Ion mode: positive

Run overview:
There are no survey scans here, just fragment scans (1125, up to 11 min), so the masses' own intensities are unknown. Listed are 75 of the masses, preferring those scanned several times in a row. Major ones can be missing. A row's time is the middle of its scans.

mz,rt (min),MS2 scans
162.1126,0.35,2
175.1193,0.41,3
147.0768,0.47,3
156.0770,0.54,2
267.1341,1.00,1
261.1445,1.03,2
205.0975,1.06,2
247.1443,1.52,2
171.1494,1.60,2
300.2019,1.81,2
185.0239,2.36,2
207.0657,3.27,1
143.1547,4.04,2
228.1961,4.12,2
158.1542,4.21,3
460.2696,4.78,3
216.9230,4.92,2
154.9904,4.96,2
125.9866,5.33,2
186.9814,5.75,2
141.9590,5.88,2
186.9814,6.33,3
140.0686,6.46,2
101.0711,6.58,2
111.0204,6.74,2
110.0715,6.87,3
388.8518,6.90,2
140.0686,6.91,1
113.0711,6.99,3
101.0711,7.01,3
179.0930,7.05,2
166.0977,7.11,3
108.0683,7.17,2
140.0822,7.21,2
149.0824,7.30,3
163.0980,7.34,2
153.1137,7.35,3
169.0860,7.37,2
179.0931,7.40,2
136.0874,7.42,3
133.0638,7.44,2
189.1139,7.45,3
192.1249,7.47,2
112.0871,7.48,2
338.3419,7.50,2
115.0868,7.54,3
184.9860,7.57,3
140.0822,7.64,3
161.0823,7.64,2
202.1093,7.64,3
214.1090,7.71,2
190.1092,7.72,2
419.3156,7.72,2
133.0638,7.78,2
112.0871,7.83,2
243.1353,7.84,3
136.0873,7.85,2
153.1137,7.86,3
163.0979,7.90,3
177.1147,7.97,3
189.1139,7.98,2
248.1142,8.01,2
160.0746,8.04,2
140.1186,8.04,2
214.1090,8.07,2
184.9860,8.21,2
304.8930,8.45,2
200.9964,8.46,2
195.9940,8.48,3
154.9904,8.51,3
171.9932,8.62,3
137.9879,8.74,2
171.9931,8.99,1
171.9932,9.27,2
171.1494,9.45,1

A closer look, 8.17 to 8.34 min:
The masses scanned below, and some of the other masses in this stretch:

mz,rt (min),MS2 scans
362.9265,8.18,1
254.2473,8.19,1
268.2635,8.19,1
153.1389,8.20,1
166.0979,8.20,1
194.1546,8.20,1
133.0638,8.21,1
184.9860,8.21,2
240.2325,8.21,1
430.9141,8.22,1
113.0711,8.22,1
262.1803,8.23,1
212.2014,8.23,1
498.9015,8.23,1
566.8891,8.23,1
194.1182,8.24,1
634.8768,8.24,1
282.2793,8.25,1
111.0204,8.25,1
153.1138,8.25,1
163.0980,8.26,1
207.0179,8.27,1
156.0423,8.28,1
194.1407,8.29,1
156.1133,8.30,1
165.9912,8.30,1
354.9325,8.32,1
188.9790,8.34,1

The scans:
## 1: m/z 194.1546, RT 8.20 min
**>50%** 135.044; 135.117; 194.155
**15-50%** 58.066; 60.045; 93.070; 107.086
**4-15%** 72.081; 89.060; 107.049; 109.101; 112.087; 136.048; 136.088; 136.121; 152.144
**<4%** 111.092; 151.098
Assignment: Ion C12H20NO+, likely [M+H]+ of C12H19NO; structure open.
Ranked candidates for C12H19NO [M+H]+:
N-(1-adamantyl)acetamide, CC(=O)NC12CC3CC(CC(C3)C1)C2, p=6%
N-(4,7,7-trimethyl-3-bicyclo[4.1.0]hept-4-enyl)acetamide, CC(=O)NC1CC2C(C=C1C)C2(C)C, p=4%
something else, p=90%
Fragment ions:
m/z 58.066 C3H8N+ loss of C9H12O
m/z 60.045 C2H6NO+ loss of C10H14
m/z 72.081 C4H10N+ loss of C8H10O
m/z 93.070 C7H9+ loss of C5H11NO
m/z 107.049 C7H7O+ loss of C5H13N
m/z 107.086 C8H11+ loss of C4H9NO
m/z 109.101 C8H13+ loss of C4H7NO
m/z 135.117 C10H15+ loss of C2H5NO
m/z 152.144 C10H18N+ loss of C2H2O
m/z 194.155 C12H20NO+ precursor

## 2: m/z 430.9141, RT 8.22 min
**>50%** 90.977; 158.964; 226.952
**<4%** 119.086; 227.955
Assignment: Likely salt cluster ion.

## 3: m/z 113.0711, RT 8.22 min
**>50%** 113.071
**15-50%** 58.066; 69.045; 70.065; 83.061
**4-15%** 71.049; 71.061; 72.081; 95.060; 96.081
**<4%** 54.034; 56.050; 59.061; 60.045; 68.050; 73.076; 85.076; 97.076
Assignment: Ion C5H9N2O+, likely [M+H]+ of C5H8N2O; structure open.
Ranked candidates for C5H8N2O [M+H]+:
OCCn1ccnc1, p=28%
something else, p=72%
Fragment ions:
m/z 54.034 C3H4N+ loss of C2H5NO
m/z 56.050 C3H6N+ loss of C2H3NO
m/z 58.066 C3H8N+ loss of C2HNO
m/z 59.061 C2H7N2+ loss of C3H2O
m/z 60.045 C2H6NO+ loss of C3H3N
m/z 68.050 C4H6N+ loss of CH3NO
m/z 69.045 C3H5N2+ loss of C2H4O
m/z 70.065 C4H8N+ loss of HNCO
m/z 71.061 C3H7N2+ loss of C2H2O
m/z 83.061 C4H7N2+ loss of CH2O
m/z 85.076 C4H9N2+ loss of CO
m/z 95.060 C5H7N2+ loss of H2O
m/z 113.071 C5H9N2O+ precursor

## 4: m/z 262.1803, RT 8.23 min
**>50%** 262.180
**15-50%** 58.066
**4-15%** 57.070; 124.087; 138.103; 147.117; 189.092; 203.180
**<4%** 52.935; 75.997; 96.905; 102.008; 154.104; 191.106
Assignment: Ion C16H24NO2+, likely [M+H]+ of C16H23NO2; structure open. This scan alone may not settle the call.
Ranked candidates:
(2,2,6,6-tetramethylpiperidin-4-yl) benzoate, CC1(C)CC(OC(=O)c2ccccc2)CC(C)(C)N1 as [M+H]+, p=6%
Axomadol, COc1cccc(C2(O)CC(O)CCC2CN(C)C)c1 as [M+H-H2O]+, p=5%
something else, p=89%
Fragment ions:
m/z 57.070 C4H9+
m/z 58.066 C3H8N+
m/z 147.117 C11H15+ loss of C5H9NO2
m/z 189.092 C12H13O2+ loss of C4H11N
m/z 191.106 C12H15O2+ loss of C4H9N
m/z 203.180 C15H23+ loss of CHNO2
m/z 262.180 C16H24NO2+ precursor

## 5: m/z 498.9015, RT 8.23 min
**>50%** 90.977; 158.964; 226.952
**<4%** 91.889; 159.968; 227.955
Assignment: Likely salt cluster ion.

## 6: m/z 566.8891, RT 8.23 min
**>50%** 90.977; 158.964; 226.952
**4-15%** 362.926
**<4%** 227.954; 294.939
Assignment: Likely salt cluster ion.

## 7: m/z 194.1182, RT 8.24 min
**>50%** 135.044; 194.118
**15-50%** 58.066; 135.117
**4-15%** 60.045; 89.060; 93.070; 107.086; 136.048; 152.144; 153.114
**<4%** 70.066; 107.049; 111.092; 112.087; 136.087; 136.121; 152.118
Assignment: Best ion formula, uncertain: C11H16NO2+.
Fragment ions:
m/z 58.066 C3H8N+ loss of C8H8O2
m/z 60.045 C2H6NO+ loss of C9H10O
m/z 93.070 C7H9+ loss of C4H7NO2
m/z 107.086 C8H11+ loss of C3H5NO2
m/z 135.044 C8H7O2+ loss of C3H9N
m/z 135.117 C10H15+ loss of CHNO2
m/z 194.118 C11H16NO2+ precursor

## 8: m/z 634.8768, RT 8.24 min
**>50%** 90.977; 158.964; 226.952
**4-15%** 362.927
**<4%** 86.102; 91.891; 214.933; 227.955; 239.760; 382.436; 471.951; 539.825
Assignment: Likely salt cluster ion.

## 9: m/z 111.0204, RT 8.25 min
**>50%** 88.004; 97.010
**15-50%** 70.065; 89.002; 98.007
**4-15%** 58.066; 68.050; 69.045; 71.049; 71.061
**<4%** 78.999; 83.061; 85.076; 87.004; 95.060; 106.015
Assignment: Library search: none. Formula: undetermined.

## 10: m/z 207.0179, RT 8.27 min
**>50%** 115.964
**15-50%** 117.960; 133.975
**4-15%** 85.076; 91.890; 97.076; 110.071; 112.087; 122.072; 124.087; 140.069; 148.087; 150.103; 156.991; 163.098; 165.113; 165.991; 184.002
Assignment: Likely inorganic or metal-containing ion. This scan alone may not settle the call.

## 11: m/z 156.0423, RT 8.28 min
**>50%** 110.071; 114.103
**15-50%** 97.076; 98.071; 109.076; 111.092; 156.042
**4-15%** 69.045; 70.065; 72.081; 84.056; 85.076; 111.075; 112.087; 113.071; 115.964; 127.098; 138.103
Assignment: Best ion formula, uncertain: C3H11NO4P+. This spectrum alone may not be enough to confirm it. Some main peaks are unassigned, so the spectrum may be mixed.

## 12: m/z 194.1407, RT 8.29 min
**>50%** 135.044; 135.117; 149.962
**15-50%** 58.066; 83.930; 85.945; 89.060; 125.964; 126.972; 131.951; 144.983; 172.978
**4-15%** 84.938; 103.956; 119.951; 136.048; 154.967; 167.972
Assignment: Best ion formula, uncertain: C9H16N5+. This ion alone may not settle the call. Some main peaks are unassigned, so the spectrum may be mixed.

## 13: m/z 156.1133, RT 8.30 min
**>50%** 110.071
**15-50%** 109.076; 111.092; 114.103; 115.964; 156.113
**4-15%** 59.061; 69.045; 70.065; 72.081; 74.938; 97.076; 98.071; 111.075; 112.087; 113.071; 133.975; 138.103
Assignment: Ion C7H14N3O+, likely [M+H]+ of C7H13N3O; structure open.
Fragment ions:
m/z 59.061 C2H7N2+ loss of C5H7NO
m/z 69.045 C3H5N2+ loss of C4H9NO
m/z 70.065 C4H8N+ loss of C3H6N2O
m/z 72.081 C4H10N+ loss of C3H4N2O
m/z 97.076 C5H9N2+ loss of C2H5NO
m/z 98.071 C4H8N3+ loss of C3H6O
m/z 109.076 C6H9N2+ loss of CH5NO
m/z 110.071 C5H8N3+ loss of C2H6O
m/z 111.092 C6H11N2+ loss of CH3NO
m/z 112.087 C5H10N3+ loss of C2H4O
m/z 113.071 C5H9N2O+ loss of C2H5N
m/z 114.103 C5H12N3+ loss of C2H2O
m/z 138.103 C7H12N3+ loss of H2O
m/z 156.113 C7H14N3O+ precursor

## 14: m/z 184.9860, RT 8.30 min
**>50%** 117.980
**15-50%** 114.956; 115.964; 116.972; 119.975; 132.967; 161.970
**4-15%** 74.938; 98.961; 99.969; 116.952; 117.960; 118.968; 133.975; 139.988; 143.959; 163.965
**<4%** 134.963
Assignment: Likely inorganic or metal-containing ion.

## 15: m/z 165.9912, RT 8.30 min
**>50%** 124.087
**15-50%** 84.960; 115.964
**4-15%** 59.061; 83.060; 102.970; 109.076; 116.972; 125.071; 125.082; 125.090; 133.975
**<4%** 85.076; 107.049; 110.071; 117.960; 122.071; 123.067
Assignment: Likely inorganic or metal-containing ion. This scan alone may not settle the call.

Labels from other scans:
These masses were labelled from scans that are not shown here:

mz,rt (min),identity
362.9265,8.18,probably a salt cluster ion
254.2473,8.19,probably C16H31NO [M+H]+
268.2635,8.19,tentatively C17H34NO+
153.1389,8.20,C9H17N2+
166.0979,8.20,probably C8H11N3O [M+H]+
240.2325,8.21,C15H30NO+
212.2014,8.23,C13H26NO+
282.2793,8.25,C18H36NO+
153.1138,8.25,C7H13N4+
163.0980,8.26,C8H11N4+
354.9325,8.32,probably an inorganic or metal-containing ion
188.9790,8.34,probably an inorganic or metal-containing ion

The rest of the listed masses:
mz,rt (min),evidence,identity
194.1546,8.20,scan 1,probably C12H19NO [M+H]+
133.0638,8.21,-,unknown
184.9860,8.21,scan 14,probably an inorganic or metal-containing ion
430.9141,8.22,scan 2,probably a salt cluster ion
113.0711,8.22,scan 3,probably C5H8N2O [M+H]+
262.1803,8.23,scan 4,probably C16H23NO2 [M+H]+
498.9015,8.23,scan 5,probably a salt cluster ion
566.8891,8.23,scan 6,probably a salt cluster ion
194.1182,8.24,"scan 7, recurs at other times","tentatively C11H16NO2+ (perhaps background, or a peak's tail)"
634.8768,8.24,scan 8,probably a salt cluster ion
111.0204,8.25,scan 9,unknown
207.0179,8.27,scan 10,probably an inorganic or metal-containing ion
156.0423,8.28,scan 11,tentatively C3H11NO4P+ (the spectrum may be mixed)
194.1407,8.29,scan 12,tentatively C9H16N5+ (the spectrum may be mixed)
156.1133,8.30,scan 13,probably C7H13N3O [M+H]+
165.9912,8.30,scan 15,probably an inorganic or metal-containing ion